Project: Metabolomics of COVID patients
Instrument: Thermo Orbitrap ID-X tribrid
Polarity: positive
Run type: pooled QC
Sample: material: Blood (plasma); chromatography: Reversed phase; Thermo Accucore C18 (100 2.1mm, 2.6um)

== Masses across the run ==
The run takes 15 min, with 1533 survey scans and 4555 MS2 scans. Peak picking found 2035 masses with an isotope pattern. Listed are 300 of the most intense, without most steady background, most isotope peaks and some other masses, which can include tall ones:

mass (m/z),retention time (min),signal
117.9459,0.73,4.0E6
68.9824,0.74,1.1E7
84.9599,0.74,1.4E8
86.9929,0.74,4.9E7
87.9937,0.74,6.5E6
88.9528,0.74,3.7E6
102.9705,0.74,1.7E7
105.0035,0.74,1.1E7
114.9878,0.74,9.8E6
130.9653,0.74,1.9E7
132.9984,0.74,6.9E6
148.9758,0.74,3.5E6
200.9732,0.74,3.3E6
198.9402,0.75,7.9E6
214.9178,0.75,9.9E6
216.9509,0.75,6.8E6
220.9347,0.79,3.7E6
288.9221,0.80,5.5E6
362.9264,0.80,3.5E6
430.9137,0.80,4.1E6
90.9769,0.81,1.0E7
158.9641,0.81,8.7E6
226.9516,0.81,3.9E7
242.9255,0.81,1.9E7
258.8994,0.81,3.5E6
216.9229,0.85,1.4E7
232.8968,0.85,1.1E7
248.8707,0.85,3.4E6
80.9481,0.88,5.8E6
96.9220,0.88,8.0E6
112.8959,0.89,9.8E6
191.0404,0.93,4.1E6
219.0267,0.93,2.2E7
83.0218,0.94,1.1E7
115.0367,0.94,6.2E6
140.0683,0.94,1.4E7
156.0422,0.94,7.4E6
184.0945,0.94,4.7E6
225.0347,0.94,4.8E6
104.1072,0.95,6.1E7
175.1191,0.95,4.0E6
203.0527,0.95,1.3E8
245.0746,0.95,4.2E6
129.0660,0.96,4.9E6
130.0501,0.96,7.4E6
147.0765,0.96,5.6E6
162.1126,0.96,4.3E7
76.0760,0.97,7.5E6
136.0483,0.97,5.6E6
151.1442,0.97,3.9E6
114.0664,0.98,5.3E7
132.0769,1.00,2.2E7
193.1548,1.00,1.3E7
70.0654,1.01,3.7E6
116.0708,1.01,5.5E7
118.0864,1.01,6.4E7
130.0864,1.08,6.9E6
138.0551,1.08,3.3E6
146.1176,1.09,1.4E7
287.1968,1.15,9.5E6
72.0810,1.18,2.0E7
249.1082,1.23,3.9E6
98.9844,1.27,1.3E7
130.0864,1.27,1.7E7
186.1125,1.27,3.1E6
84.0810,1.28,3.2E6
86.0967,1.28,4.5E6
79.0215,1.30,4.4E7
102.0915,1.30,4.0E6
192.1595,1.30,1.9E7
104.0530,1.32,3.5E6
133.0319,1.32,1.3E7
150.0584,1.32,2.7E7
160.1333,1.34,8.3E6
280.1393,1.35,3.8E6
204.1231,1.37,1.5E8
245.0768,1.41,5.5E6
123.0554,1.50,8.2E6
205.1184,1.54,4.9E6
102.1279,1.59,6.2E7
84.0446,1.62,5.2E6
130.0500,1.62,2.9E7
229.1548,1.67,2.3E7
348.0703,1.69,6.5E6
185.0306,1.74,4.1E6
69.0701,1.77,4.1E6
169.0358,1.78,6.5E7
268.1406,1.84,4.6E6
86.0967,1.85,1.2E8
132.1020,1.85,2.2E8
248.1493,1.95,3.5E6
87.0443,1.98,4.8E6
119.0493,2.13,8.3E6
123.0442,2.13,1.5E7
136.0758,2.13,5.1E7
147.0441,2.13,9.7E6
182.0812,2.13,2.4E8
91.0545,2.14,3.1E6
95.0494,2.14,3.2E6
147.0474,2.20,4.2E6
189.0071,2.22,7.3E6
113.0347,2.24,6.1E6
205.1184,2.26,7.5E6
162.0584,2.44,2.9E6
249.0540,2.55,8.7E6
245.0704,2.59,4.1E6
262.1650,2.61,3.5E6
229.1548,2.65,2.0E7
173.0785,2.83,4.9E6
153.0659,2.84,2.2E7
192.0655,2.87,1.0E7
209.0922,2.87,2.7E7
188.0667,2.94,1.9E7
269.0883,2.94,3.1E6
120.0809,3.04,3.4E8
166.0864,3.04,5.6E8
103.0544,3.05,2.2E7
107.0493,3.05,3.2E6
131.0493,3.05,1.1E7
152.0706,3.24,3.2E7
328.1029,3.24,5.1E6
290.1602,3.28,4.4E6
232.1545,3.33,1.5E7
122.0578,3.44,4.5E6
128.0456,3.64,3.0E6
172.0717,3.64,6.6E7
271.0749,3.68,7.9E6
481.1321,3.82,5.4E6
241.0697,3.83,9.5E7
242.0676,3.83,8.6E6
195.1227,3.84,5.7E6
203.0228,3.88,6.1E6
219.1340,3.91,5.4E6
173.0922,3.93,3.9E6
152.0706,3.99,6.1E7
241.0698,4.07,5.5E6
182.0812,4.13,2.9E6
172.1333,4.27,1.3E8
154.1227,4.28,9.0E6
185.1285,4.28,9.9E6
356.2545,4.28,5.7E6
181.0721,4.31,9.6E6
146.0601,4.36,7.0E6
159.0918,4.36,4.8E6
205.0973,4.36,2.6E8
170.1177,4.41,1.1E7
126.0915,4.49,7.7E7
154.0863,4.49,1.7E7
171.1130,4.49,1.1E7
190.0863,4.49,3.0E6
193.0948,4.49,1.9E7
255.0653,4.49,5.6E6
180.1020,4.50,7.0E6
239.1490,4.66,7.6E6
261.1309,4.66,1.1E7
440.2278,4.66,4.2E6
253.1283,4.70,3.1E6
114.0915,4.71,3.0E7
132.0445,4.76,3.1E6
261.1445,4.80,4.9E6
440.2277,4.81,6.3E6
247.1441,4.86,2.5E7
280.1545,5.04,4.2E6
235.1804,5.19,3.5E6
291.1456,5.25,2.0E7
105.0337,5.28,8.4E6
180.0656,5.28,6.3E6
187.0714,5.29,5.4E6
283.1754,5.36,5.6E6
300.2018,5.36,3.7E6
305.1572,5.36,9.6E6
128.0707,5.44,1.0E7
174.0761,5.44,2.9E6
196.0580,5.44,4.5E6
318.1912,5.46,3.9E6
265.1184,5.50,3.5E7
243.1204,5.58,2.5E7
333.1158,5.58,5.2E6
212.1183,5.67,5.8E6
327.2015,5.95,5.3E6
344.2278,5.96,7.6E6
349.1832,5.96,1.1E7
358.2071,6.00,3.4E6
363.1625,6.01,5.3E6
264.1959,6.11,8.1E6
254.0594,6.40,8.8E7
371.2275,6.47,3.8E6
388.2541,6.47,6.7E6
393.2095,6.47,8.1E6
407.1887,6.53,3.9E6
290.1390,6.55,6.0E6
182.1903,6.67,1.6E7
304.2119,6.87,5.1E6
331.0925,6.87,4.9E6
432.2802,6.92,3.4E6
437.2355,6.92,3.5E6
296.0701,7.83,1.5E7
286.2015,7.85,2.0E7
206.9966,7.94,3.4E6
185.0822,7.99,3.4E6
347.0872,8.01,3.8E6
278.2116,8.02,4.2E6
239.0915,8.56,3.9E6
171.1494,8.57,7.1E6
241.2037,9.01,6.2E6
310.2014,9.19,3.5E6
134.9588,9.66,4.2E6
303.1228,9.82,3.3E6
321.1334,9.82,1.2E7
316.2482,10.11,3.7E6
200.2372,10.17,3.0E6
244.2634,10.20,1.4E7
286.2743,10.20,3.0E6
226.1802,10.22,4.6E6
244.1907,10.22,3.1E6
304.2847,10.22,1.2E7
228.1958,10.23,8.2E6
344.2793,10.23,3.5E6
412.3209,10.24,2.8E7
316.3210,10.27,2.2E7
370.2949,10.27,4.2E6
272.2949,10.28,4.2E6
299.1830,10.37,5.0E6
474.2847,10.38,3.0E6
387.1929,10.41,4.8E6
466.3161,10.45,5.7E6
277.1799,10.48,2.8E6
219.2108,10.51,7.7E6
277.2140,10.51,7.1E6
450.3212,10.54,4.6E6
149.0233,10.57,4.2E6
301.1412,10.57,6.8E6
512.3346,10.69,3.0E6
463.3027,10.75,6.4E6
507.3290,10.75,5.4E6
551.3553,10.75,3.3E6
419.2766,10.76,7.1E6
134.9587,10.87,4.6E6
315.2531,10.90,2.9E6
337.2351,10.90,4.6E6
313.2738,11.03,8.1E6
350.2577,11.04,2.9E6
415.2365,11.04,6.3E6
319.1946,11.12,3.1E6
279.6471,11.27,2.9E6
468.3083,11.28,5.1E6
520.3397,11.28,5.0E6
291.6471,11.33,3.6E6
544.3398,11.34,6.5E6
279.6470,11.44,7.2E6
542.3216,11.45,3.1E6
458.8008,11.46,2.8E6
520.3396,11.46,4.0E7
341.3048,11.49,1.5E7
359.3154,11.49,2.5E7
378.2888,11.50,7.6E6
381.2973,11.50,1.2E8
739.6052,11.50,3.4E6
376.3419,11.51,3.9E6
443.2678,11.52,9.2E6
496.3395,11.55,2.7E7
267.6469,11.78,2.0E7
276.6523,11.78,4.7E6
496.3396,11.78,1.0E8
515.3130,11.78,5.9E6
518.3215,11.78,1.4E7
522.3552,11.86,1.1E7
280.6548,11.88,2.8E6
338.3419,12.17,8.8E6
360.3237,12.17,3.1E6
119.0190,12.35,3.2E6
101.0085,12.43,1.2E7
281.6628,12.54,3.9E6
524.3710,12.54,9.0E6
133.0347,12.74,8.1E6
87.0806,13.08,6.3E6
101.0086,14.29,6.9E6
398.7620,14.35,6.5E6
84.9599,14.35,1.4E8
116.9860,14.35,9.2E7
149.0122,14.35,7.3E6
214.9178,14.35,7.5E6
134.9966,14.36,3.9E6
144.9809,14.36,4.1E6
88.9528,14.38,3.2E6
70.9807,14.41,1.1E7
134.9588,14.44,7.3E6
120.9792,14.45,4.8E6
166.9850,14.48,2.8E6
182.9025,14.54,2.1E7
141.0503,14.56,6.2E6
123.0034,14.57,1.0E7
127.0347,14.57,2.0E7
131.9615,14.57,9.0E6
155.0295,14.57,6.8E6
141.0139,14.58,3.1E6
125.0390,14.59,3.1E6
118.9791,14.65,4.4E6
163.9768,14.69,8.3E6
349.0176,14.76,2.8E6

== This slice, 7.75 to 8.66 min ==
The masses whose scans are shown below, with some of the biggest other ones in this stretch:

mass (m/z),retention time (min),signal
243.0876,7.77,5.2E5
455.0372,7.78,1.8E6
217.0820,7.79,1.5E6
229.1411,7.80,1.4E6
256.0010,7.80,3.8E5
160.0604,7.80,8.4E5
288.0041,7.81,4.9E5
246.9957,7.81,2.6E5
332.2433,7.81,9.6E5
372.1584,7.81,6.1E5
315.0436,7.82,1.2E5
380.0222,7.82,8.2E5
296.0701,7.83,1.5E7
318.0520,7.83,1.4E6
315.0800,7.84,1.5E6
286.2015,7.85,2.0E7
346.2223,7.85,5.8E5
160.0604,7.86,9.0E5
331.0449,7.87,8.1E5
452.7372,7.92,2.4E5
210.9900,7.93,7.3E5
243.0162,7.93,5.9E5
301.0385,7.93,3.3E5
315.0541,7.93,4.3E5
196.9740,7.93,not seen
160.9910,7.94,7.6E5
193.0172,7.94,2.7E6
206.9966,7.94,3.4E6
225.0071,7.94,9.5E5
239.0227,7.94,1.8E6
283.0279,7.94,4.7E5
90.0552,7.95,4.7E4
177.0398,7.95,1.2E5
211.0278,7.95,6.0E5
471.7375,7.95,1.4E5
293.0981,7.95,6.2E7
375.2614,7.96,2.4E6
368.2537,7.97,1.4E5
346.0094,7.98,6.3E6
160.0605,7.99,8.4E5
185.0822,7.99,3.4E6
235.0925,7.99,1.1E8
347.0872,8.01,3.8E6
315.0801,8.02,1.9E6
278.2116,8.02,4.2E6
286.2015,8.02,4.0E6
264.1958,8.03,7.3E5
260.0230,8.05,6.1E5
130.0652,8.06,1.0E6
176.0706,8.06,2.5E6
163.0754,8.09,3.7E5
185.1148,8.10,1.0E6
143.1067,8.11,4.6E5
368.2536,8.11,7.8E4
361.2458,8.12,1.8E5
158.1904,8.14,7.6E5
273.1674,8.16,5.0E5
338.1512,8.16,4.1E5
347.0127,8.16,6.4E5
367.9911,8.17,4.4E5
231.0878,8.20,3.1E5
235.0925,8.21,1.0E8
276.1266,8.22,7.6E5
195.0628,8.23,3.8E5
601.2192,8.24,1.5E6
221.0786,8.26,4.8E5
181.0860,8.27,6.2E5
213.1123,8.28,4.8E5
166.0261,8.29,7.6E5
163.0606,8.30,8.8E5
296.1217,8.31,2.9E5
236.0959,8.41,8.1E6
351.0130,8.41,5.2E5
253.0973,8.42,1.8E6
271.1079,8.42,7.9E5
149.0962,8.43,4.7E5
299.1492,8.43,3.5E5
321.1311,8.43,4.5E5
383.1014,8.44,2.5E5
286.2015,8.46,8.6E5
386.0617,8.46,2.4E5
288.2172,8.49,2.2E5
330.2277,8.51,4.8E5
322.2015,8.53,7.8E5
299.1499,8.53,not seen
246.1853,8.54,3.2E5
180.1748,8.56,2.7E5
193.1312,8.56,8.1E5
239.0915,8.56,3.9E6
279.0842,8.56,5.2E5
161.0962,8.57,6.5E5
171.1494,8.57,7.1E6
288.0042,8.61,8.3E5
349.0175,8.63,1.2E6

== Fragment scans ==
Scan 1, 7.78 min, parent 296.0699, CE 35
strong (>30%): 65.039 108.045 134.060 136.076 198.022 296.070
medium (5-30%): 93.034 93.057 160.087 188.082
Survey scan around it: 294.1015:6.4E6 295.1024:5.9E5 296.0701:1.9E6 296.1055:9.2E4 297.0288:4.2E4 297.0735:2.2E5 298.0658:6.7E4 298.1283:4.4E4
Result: C12H13N3O4S, seen as [M+H]+. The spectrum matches Acetyl-sulfamethoxazole, CC(=O)Nc1ccc(S(=O)(=O)Nc2cc(C)on2)cc1 (MSI level 2). No standard was run, so an isomer is possible.
Assigned peaks:
- m/z 65.039 C5H5+
- m/z 93.034 C6H5O+
- m/z 93.057 C6H7N+•
- m/z 108.045 C6H6NO+
- m/z 134.060 C8H8NO+ (piece *c1ccc(NC(C)=O)cc1)
- m/z 136.076 C8H10NO+ (piece *c1ccc(NC(C)=O)cc1)
- m/z 160.087 C9H10N3+
- m/z 188.082 C10H10N3O+
- m/z 198.022 C8H8NO3S+ (piece *S(=O)(=O)c1ccc(NC(C)=O)cc1)
- m/z 296.070 C12H14N3O4S+ (precursor)

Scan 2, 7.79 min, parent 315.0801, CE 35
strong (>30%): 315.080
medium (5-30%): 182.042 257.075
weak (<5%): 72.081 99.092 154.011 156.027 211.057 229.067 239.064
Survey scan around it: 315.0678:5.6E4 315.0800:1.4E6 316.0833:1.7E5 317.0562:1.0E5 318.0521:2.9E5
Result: EDTA, C10H16N2O8, [M+Na]+, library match (level 2). SMILES O=C(O)CN(CCN(CC(=O)O)CC(=O)O)CC(=O)O Isomers are not excluded.
Assigned peaks:
- m/z 72.081 C4H10N+
- m/z 154.011 C4H5NNaO4+
- m/z 156.027 C4H7NNaO4+
- m/z 182.042 C6H9NNaO4+
- m/z 239.064 C8H12N2NaO5+ (loss of C2H4O3)
- m/z 257.075 C8H14N2NaO6+ (loss of C2H2O2)
- m/z 315.080 C10H16N2NaO8+ (precursor)

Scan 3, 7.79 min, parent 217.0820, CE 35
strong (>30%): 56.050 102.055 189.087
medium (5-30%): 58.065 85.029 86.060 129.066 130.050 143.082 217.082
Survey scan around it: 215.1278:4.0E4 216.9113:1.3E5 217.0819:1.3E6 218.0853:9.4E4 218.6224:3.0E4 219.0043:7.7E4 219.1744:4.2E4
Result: Ion formula C8H13N2O5+; adduct and structure open. (p = 1.00). Likely class: Carboxylic acids and derivatives.
Assigned peaks:
- m/z 56.050 C3H6N+
- m/z 58.065 C3H8N+
- m/z 85.029 C4H5O2+
- m/z 86.060 C4H8NO+
- m/z 102.055 C4H8NO2+
- m/z 129.066 C5H9N2O2+ (loss of C3H4O3)
- m/z 130.050 C5H8NO3+ (loss of C3H5NO2)
- m/z 143.082 C6H11N2O2+ (loss of C2H2O3)
- m/z 189.087 C7H13N2O4+ (loss of CO)
- m/z 217.082 C8H13N2O5+ (precursor)

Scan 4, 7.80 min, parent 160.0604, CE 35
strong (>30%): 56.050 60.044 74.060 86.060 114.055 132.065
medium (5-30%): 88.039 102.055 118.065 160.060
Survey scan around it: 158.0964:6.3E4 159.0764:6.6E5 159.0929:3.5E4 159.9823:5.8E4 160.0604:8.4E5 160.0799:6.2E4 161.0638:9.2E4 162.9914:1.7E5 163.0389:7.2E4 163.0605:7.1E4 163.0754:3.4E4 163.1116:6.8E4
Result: Ion formula C6H10NO4+; adduct and structure open. May be an in-source fragment. (p = 1.00).
Assigned peaks:
- m/z 56.050 C3H6N+
- m/z 60.044 C2H6NO+
- m/z 74.060 C3H8NO+ (loss of C3H2O3)
- m/z 86.060 C4H8NO+ (loss of C2H2O3)
- m/z 88.039 C3H6NO2+ (loss of C3H4O2)
- m/z 102.055 C4H8NO2+ (loss of C2H2O2)
- m/z 114.055 C5H8NO2+ (loss of CH2O2)
- m/z 132.065 C5H10NO3+ (loss of CO)
- m/z 160.060 C6H10NO4+ (precursor)

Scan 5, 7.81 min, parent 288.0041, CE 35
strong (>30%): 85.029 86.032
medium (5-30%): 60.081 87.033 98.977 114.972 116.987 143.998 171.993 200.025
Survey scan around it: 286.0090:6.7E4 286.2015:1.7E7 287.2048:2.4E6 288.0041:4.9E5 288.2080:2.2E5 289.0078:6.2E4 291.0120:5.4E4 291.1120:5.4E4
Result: Small ions: 85.029 C4H5O2+, 60.081 C3H10N+. Commonly read as 85.029 (the acylcarnitine marker), though other structures fit.

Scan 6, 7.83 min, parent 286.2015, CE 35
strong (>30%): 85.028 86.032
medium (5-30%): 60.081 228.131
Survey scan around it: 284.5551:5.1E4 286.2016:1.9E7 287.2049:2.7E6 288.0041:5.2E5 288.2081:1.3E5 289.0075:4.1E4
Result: CAR 8:1, C15H27NO4, [M+H]+; acylcarnitine by its class-specific fragments. The chain is known only by its carbons and double bonds.
Assigned peaks:
- m/z 60.081 C3H10N+
- m/z 85.028 C4H5O2+

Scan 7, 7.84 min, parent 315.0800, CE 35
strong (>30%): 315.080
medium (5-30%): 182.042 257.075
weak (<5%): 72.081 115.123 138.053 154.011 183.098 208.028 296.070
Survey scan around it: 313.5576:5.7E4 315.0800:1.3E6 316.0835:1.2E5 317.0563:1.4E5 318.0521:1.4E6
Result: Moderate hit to EDTA, O=C(O)CN(CCN(CC(=O)O)CC(=O)O)CC(=O)O; C10H16N2O8 as [M+Na]+. The formula is firmer than the structure.
Assigned peaks:
- m/z 72.081 C4H10N+
- m/z 138.053 C5H9NNaO2+
- m/z 154.011 C4H5NNaO4+
- m/z 182.042 C6H9NNaO4+
- m/z 257.075 C8H14N2NaO6+ (loss of C2H2O2)
- m/z 315.080 C10H16N2NaO8+ (precursor)

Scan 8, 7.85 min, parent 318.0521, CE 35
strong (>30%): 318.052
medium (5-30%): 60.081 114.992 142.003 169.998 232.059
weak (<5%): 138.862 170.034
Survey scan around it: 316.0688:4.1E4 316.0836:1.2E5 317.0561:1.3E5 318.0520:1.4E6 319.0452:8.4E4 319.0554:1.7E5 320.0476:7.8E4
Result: Appears at about the same time as scan 1, and together they fit one molecule, C12H13N3O4S, as [M+H]+ there and [M+Na]+ here. The ion is then C12H13N3NaO4S+.

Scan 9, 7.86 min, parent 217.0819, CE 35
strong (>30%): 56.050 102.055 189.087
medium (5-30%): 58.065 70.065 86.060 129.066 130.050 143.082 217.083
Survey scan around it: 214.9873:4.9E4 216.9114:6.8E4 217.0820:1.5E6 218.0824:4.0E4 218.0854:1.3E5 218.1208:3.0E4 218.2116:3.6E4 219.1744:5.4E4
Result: Likely formula C8H12N2O5 ([M+H]+, ion C8H13N2O5+). (p = 0.80).
Ranked candidates:
- 2-[4-(carboxymethyl)-3-oxopiperazin-1-yl]acetic acid, O=C(O)CN1CCN(CC(=O)O)C(=O)C1 as [M+H]+: 0.29
- Ethylenediaminetriacetic acid, O=C(O)CNCCN(CC(=O)O)CC(=O)O as [M+H-H2O]+: 0.18
- something else: 0.53
Assigned peaks:
- m/z 56.050 C3H6N+
- m/z 58.065 C3H8N+
- m/z 70.065 C4H8N+
- m/z 86.060 C4H8NO+
- m/z 102.055 C4H8NO2+
- m/z 129.066 C5H9N2O2+ (loss of C3H4O3)
- m/z 130.050 C5H8NO3+ (loss of C3H5NO2)
- m/z 143.082 C6H11N2O2+ (loss of C2H2O3)
- m/z 189.087 C7H13N2O4+ (loss of CO)
- m/z 217.083 C8H13N2O5+ (precursor)

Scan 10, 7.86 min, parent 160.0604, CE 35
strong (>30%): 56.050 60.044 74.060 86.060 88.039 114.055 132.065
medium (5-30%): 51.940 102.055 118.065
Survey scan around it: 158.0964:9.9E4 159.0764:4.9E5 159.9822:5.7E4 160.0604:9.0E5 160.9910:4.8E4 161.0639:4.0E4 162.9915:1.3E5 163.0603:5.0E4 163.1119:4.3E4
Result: Ion formula C6H10NO4+; adduct and structure open. May be an in-source fragment. (p = 1.00).
Assigned peaks:
- m/z 56.050 C3H6N+
- m/z 60.044 C2H6NO+
- m/z 74.060 C3H8NO+ (loss of C3H2O3)
- m/z 86.060 C4H8NO+ (loss of C2H2O3)
- m/z 88.039 C3H6NO2+ (loss of C3H4O2)
- m/z 102.055 C4H8NO2+ (loss of C2H2O2)
- m/z 114.055 C5H8NO2+ (loss of CH2O2)
- m/z 132.065 C5H10NO3+ (loss of CO)

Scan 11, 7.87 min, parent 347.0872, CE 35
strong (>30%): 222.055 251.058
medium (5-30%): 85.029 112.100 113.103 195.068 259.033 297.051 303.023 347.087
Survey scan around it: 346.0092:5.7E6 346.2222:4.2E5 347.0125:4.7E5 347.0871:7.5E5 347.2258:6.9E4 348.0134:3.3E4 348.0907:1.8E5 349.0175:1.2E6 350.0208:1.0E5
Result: Likely formula C16H14N2O7 ([M+H]+, ion C16H15N2O7+). (p = 0.92).
Ranked candidates for C16H14N2O7 [M+H]+:
- COC(=O)c1c(C)nc(CO)c(C(=O)O)c1-c1ccccc1[N+](=O)[O-]: 0.12
- COC(=O)c1c(C)nc(CO)c(C(=O)O)c1-c1cccc([N+](=O)[O-])c1 (in silico): 0.03
- something else: 0.85
Assigned peaks:
- m/z 85.029 C4H5O2+
- m/z 222.055 C14H8NO2+
- m/z 251.058 C15H9NO3+•
- m/z 297.051 C15H9N2O5+
- m/z 347.087 C16H15N2O7+ (precursor)

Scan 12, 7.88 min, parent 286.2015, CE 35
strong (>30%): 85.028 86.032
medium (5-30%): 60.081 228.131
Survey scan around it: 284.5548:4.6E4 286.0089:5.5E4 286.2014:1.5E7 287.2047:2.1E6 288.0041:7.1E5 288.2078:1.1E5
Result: Level 3: CAR 8:1 | C15H27NO4 | [M+H]+. Double-bond position and branching are not determined.
Assigned peaks:
- m/z 60.081 C3H10N+
- m/z 85.028 C4H5O2+

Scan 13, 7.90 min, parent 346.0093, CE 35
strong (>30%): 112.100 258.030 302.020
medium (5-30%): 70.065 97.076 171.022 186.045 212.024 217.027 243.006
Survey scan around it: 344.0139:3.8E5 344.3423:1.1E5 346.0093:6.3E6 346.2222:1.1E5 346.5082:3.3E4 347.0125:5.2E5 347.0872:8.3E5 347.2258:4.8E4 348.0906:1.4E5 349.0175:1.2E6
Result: Neutral losses: CO2 to 302.020. Small ions: 97.076 C5H9N2+, 70.065 C4H8N+. Commonly read as 70.065 (proline immonium), though other structures fit.

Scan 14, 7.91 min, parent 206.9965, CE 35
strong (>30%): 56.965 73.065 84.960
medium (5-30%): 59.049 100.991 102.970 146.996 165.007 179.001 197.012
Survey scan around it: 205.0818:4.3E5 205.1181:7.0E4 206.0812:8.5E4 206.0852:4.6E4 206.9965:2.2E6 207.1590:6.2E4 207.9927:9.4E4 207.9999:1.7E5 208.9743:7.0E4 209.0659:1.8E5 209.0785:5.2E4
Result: Reads as calcium adduct ion (CaC8H7O4+). (p = 0.59)

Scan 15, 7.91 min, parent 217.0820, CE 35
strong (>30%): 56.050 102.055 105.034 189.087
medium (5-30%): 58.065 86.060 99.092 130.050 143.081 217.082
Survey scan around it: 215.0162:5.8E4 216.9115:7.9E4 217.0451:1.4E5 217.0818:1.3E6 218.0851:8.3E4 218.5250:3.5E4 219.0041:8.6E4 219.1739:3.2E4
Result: Likely formula C8H12N2O5 ([M+H]+, ion C8H13N2O5+). (p = 0.78). Likely class: Carboxylic acids and derivatives.
Ranked candidates:
- 2-[4-(carboxymethyl)-3-oxopiperazin-1-yl]acetic acid, O=C(O)CN1CCN(CC(=O)O)C(=O)C1 as [M+H]+: 0.29
- Ethylenediaminetriacetic acid, O=C(O)CNCCN(CC(=O)O)CC(=O)O as [M+H-H2O]+: 0.18
- something else: 0.53
Assigned peaks:
- m/z 56.050 C3H6N+
- m/z 58.065 C3H8N+
- m/z 86.060 C4H8NO+
- m/z 99.092 C5H11N2+
- m/z 102.055 C4H8NO2+
- m/z 105.034 C7H5O+
- m/z 130.050 C5H8NO3+ (loss of C3H5NO2)
- m/z 143.081 C6H11N2O2+ (loss of C2H2O3)
- m/z 189.087 C7H13N2O4+ (loss of CO)
- m/z 217.082 C8H13N2O5+ (precursor)

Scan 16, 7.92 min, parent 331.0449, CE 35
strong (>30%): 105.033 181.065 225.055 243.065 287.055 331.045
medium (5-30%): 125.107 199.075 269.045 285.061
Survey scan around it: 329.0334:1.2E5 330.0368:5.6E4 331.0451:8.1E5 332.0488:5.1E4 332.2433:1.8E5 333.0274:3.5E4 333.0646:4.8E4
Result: Reads as calcium adduct ion (CaC10H15N2O8+). (p = 0.71)

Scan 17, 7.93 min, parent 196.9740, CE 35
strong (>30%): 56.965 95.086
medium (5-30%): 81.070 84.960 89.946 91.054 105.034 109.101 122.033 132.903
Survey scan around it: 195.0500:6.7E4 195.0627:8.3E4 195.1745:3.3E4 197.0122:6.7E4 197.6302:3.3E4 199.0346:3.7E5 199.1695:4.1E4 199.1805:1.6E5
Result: No annotation.

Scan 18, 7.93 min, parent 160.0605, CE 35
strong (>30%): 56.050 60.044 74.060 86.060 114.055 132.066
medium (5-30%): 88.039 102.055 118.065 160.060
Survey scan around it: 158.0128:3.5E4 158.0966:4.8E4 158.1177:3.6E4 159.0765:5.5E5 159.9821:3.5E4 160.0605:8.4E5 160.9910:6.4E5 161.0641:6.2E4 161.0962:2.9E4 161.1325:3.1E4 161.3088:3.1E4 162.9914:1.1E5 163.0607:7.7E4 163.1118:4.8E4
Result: Ion formula C6H10NO4+; adduct and structure open. May be an in-source fragment. (p = 1.00).
Assigned peaks:
- m/z 56.050 C3H6N+
- m/z 60.044 C2H6NO+
- m/z 74.060 C3H8NO+ (loss of C3H2O3)
- m/z 86.060 C4H8NO+ (loss of C2H2O3)
- m/z 88.039 C3H6NO2+ (loss of C3H4O2)
- m/z 102.055 C4H8NO2+ (loss of C2H2O2)
- m/z 114.055 C5H8NO2+ (loss of CH2O2)
- m/z 132.066 C5H10NO3+ (loss of CO)
- m/z 160.060 C6H10NO4+ (precursor)

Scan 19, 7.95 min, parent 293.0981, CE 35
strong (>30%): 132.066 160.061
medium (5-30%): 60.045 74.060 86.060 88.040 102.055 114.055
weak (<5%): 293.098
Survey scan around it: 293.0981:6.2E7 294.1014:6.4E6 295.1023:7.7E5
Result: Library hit: EDTA; C10H16N2O8; [M+H]+; O=C(O)CN(CCN(CC(=O)O)CC(=O)O)CC(=O)O. Stereochemistry is not determined.
Assigned peaks:
- m/z 60.045 C2H6NO+
- m/z 74.060 C3H8NO+
- m/z 86.060 C4H8NO+
- m/z 88.040 C3H6NO2+
- m/z 102.055 C4H8NO2+
- m/z 114.055 C5H8NO2+
- m/z 132.066 C5H10NO3+
- m/z 160.061 C6H10NO4+ (piece *CCN(CC(=O)O)CC(=O)O)
- m/z 293.098 C10H17N2O8+ (precursor)

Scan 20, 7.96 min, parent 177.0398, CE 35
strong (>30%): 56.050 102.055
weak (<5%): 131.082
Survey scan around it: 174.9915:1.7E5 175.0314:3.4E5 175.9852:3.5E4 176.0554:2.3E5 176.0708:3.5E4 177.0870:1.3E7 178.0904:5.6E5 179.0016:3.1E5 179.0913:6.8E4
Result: Small ions: 56.050 C3H6N+. The spectrum may be mixed.

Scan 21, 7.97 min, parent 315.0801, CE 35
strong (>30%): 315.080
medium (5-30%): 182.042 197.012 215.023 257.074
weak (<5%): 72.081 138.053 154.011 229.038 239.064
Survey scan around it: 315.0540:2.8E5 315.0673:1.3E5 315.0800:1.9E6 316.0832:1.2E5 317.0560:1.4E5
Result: Ion formula C10H16N2NaO8+; adduct and structure open.

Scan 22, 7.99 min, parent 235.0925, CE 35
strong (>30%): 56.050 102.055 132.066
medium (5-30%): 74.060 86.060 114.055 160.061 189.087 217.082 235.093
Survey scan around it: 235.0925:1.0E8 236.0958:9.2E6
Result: [M+H]+ of C8H14N2O6, probably Ethylenediaminetriacetic acid, O=C(O)CNCCN(CC(=O)O)CC(=O)O. (p = 0.71).
Ranked candidates for C8H14N2O6 [M+H]+:
- Ethylenediaminetriacetic acid, O=C(O)CNCCN(CC(=O)O)CC(=O)O: 0.71
- something else: 0.29
Assigned peaks:
- m/z 56.050 C3H6N+
- m/z 74.060 C3H8NO+
- m/z 86.060 C4H8NO+
- m/z 102.055 C4H8NO2+ (piece *CCNCC(=O)O)
- m/z 114.055 C5H8NO2+
- m/z 132.066 C5H10NO3+
- m/z 160.061 C6H10NO4+ (piece *CCN(CC(=O)O)CC(=O)O)
- m/z 189.087 C7H13N2O4+ (loss of CH2O2)
- m/z 217.082 C8H13N2O5+ (loss of H2O)
- m/z 235.093 C8H15N2O6+ (precursor)

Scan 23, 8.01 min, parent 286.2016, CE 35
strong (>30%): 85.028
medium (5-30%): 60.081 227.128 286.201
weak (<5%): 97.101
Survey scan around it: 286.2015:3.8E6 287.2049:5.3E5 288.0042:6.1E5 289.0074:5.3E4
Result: Ion formula C15H28NO4+; adduct and structure open. (p = 1.00).
Assigned peaks:
- m/z 60.081 C3H10N+
- m/z 85.028 C4H5O2+
- m/z 227.128 C12H19O4+ (loss of C3H9N)
- m/z 286.201 C15H28NO4+ (precursor)

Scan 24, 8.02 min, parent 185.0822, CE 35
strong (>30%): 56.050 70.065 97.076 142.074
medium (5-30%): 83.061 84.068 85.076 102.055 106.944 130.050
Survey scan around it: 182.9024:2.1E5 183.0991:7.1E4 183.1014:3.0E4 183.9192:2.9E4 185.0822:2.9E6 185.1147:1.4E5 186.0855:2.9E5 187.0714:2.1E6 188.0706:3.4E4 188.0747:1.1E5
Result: Ion formula C10H9N4+; adduct and structure open. This scan alone may not settle the call.

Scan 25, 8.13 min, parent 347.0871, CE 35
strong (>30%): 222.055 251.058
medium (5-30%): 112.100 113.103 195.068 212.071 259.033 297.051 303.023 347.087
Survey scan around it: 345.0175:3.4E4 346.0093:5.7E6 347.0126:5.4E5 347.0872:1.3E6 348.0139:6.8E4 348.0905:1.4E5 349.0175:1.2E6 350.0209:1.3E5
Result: Likely formula C16H14N2O7 ([M+H]+, ion C16H15N2O7+). (p = 0.92).
Ranked candidates for C16H14N2O7 [M+H]+:
- COC(=O)c1c(C)nc(CO)c(C(=O)O)c1-c1ccccc1[N+](=O)[O-]: 0.12
- COC(=O)c1c(C)nc(CO)c(C(=O)O)c1-c1cccc([N+](=O)[O-])c1 (in silico): 0.03
- something else: 0.85
Assigned peaks:
- m/z 212.071 C13H10NO2+
- m/z 222.055 C14H8NO2+
- m/z 251.058 C15H9NO3+•
- m/z 297.051 C15H9N2O5+
- m/z 347.087 C16H15N2O7+ (precursor)

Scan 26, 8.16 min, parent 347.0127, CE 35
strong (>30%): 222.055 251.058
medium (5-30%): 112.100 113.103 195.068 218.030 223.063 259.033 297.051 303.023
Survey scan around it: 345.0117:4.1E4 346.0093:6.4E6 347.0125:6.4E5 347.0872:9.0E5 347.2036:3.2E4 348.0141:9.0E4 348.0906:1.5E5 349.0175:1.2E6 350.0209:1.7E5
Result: Unassigned. The spectrum may be mixed.

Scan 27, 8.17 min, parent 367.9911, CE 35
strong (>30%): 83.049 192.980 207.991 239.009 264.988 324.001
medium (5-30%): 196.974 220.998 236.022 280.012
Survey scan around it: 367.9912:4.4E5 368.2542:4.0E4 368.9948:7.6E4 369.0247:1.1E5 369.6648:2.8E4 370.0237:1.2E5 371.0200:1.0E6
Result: Reads as iron adduct ion (FeC9H14NO11+). (p = 0.84)

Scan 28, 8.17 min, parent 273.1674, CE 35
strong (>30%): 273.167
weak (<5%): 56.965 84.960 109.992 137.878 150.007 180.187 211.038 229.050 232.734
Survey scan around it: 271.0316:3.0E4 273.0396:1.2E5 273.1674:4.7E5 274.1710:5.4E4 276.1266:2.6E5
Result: Ion formula C12H26NaO5+; adduct and structure open. Another ion of the same compound would help confirm this.

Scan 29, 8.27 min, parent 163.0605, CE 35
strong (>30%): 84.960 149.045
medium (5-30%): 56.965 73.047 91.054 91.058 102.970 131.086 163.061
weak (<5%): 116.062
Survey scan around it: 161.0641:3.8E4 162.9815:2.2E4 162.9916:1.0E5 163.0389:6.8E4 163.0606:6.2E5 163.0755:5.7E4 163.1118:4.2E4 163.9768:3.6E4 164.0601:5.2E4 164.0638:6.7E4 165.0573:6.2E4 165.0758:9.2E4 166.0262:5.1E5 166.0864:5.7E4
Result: Likely siloxane background ion. This scan alone may not settle the call. (p = 0.93)

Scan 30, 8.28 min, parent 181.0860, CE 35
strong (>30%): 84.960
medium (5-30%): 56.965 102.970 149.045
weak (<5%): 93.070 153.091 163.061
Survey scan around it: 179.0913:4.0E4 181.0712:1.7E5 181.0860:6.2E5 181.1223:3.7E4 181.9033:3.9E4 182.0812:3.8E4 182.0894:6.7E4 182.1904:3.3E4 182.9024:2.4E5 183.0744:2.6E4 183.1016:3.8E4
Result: Ion formula probably C10H13O3+. Some main peaks are unassigned, so the spectrum may be mixed.

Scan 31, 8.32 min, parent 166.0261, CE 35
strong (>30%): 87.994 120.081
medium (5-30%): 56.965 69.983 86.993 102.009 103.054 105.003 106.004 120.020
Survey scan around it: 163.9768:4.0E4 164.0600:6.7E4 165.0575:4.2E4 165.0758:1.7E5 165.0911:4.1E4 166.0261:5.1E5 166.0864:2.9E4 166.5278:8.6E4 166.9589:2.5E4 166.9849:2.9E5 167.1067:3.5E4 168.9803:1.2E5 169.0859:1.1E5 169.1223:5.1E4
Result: Neutral losses: CH2O2 to 120.020, C2H4O2 to 106.004, CH2O2 + H2O to 102.009.

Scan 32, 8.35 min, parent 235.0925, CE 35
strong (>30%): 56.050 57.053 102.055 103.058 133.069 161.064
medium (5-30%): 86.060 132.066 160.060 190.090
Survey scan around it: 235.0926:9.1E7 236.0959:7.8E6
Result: Tentatively Ethylenediaminetriacetic acid, O=C(O)CNCCN(CC(=O)O)CC(=O)O (C8H14N2O6, [M+H]+). Some main peaks are unassigned, so the spectrum may be mixed.

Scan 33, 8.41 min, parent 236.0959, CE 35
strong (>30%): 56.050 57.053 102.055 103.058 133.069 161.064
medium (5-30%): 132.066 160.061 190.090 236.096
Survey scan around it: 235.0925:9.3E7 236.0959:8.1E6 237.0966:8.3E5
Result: Tentatively Ethylenediaminetriacetic acid, O=C(O)CNCCN(CC(=O)O)CC(=O)O (C8H14N2O6, [M+H]+). What was isolated is the M+1 isotope of that ion. (p = 0.64)

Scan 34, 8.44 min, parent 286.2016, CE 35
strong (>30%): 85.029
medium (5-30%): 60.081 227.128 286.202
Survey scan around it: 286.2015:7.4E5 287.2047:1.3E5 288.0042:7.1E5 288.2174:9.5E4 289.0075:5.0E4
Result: Ion formula C15H28NO4+; adduct and structure open. (p = 1.00).
Assigned peaks:
- m/z 60.081 C3H10N+
- m/z 85.029 C4H5O2+
- m/z 227.128 C12H19O4+ (loss of C3H9N)
- m/z 286.202 C15H28NO4+ (precursor)

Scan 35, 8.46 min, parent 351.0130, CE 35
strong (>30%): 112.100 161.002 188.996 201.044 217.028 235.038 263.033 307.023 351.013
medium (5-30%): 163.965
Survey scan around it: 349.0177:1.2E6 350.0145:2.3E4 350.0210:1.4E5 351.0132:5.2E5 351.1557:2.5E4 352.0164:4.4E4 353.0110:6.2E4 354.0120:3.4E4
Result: Neutral losses: CO2 to 307.023. Tentative formulas, best first: C10H11N2O10S+, score 0.44.

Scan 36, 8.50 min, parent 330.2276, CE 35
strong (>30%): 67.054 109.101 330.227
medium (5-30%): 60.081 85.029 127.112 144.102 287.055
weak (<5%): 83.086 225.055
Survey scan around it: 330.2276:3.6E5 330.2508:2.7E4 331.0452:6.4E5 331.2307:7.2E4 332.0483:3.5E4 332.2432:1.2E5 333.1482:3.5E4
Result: Likely formula C17H31NO5 ([M+H]+, ion C17H32NO5+). (p = 0.89).
Assigned peaks:
- m/z 60.081 C3H10N+
- m/z 67.054 C5H7+
- m/z 83.086 C6H11+
- m/z 85.029 C4H5O2+
- m/z 109.101 C8H13+
- m/z 127.112 C8H15O+
- m/z 144.102 C7H14NO2+
- m/z 330.227 C17H32NO5+ (precursor)

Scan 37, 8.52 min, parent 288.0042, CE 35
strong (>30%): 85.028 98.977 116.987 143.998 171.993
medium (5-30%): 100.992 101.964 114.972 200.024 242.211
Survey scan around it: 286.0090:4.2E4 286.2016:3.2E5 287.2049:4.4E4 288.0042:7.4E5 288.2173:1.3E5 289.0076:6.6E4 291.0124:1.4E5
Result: Small ions: 85.028 C4H5O2+.

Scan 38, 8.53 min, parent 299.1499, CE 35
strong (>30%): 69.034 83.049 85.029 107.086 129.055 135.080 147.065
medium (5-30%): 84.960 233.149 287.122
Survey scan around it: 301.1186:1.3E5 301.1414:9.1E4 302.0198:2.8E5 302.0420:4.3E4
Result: Likely formula C15H22O6 ([M+H]+, ion C15H23O6+). (p = 0.93).
Ranked candidates for C15H22O6 [M+H]+:
- Cc1ccc(C2OCC(O)C(C(O)C(O)CO)O2)cc1C: 0.14
- Cc1ccc(C2OC(CO)C(O)C(C(O)CO)O2)cc1C: 0.11
- Cc1ccc(C2OCC(O)C(C(O)C(O)CO)O2)c(C)c1: 0.05
- something else: 0.70
Assigned peaks:
- m/z 69.034 C4H5O+
- m/z 83.049 C5H7O+
- m/z 85.029 C4H5O2+
- m/z 107.086 C8H11+
- m/z 129.055 C6H9O3+
- m/z 135.080 C9H11O+
- m/z 147.065 C6H11O4+

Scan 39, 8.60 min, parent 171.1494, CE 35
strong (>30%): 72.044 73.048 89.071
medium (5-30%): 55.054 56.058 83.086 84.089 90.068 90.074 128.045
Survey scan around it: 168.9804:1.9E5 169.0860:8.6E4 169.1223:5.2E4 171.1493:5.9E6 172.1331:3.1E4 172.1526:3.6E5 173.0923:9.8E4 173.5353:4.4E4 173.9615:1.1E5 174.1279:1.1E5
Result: Likely formula C9H18N2O ([M+H]+, ion C9H19N2O+). (p = 0.92).
Ranked candidates for C9H18N2O [M+H]+:
- 3-Cyclohexyl-1,1-dimethylurea, CN(C)C(=O)NC1CCCCC1: 0.49
- something else: 0.51
Assigned peaks:
- m/z 55.054 C4H7+
- m/z 72.044 C3H6NO+ (loss of C6H13N)
- m/z 83.086 C6H11+ (loss of C3H8N2O)
- m/z 89.071 C3H9N2O+ (loss of C6H10)

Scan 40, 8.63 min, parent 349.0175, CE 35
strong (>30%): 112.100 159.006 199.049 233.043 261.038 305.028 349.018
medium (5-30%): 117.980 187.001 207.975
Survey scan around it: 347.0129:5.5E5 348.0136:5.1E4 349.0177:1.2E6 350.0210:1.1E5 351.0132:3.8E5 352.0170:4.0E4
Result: Neutral losses: CO2 to 305.028.

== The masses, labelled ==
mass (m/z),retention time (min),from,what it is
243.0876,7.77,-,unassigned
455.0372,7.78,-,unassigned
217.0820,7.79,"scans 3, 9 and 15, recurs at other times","probably C8H12N2O5 [M+H]+ (perhaps background, or a peak's tail)"
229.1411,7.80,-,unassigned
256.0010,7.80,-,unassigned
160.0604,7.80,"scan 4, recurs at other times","C6H10NO4+ (perhaps background, or a peak's tail)"
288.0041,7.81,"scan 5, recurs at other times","unassigned (perhaps background, or a peak's tail)"
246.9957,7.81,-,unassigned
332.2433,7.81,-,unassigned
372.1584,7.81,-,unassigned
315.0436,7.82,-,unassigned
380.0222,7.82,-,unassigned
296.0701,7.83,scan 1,"putatively Acetyl-sulfamethoxazole, C12H13N3O4S [M+H]+"
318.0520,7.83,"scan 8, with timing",probably [M+Na]+ of the molecule that gives 296.0701 (putatively Acetyl-sulfamethoxazole)
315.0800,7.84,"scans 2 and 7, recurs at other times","putatively EDTA, C10H16N2O8 [M+Na]+, usually a lab contaminant (perhaps background, or a peak's tail)"
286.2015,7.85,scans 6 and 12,"CAR 8:1, C15H27NO4 [M+H]+"
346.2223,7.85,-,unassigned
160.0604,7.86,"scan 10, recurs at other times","C6H10NO4+ (perhaps background, or a peak's tail)"
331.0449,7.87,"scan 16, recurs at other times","probably a calcium adduct ion (perhaps background, or a peak's tail)"
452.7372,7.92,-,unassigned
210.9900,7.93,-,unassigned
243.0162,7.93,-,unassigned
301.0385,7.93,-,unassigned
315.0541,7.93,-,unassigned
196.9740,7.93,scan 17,unassigned
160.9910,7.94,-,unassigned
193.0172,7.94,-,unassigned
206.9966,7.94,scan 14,probably a calcium adduct ion
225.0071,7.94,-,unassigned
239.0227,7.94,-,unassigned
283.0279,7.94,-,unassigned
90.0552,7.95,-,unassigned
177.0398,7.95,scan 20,unassigned
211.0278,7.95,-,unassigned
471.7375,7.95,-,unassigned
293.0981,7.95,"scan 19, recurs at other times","putatively EDTA, C10H16N2O8 [M+H]+, usually a lab contaminant (perhaps background, or a peak's tail)"
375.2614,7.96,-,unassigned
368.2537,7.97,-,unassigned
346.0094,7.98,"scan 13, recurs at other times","unassigned (perhaps background, or a peak's tail)"
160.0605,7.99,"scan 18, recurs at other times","C6H10NO4+ (perhaps background, or a peak's tail)"
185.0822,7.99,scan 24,probably C10H9N4+
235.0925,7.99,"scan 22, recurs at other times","likely Ethylenediaminetriacetic acid, C8H14N2O6 [M+H]+ (perhaps background, or a peak's tail)"
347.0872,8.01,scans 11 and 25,probably C16H14N2O7 [M+H]+
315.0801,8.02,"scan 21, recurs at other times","probably C10H16N2NaO8+ (perhaps background, or a peak's tail)"
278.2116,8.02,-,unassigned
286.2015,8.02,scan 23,C15H28NO4+
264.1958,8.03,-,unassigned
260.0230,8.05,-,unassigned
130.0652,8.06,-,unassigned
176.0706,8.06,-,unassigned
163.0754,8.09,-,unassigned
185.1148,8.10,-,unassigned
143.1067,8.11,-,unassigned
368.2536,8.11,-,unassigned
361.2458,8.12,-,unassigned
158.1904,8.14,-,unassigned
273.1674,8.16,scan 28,probably C12H26NaO5+
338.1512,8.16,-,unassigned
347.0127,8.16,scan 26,unassigned
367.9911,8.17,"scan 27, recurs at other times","probably an iron adduct ion (perhaps background, or a peak's tail)"
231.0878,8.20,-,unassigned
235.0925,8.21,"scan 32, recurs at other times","tentatively Ethylenediaminetriacetic acid, C8H14N2O6 [M+H]+ (the spectrum may be mixed) (perhaps background, or a peak's tail)"
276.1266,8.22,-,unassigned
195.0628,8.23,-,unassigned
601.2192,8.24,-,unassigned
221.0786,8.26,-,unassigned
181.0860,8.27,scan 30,tentatively C10H13O3+ (the spectrum may be mixed)
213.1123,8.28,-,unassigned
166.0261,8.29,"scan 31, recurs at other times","unassigned (perhaps background, or a peak's tail)"
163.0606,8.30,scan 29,probably a siloxane background ion
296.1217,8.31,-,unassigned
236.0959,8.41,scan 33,perhaps an isotope peak of C8H15N2O6+
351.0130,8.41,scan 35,unassigned
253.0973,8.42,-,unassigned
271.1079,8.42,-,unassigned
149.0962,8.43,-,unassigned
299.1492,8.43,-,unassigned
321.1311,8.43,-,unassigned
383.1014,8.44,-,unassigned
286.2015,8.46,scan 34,C15H28NO4+
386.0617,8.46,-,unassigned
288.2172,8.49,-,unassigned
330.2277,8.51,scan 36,probably C17H31NO5 [M+H]+
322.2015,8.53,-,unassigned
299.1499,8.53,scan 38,"probably C15H22O6 [M+H]+ (not in the survey scan, so doubtful)"
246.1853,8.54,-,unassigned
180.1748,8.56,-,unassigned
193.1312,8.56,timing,probably [M+Na]+ of the molecule that gives 171.1494 (C9H18N2O)
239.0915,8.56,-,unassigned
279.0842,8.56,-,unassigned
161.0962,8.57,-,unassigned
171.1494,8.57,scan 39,probably C9H18N2O [M+H]+
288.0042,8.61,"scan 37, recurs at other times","unassigned (perhaps background, or a peak's tail)"
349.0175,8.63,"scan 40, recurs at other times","unassigned (perhaps background, or a peak's tail)"

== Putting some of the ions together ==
- At 7.83 min, 2 masses probably come from one molecule, putatively Acetyl-sulfamethoxazole (C12H13N3O4S): 296.0701 [M+H]+ and 318.0520 [M+Na]+.
- At 8.57 min, 2 masses probably come from one molecule, C9H18N2O: 171.1494 [M+H]+ and 193.1312 [M+Na]+.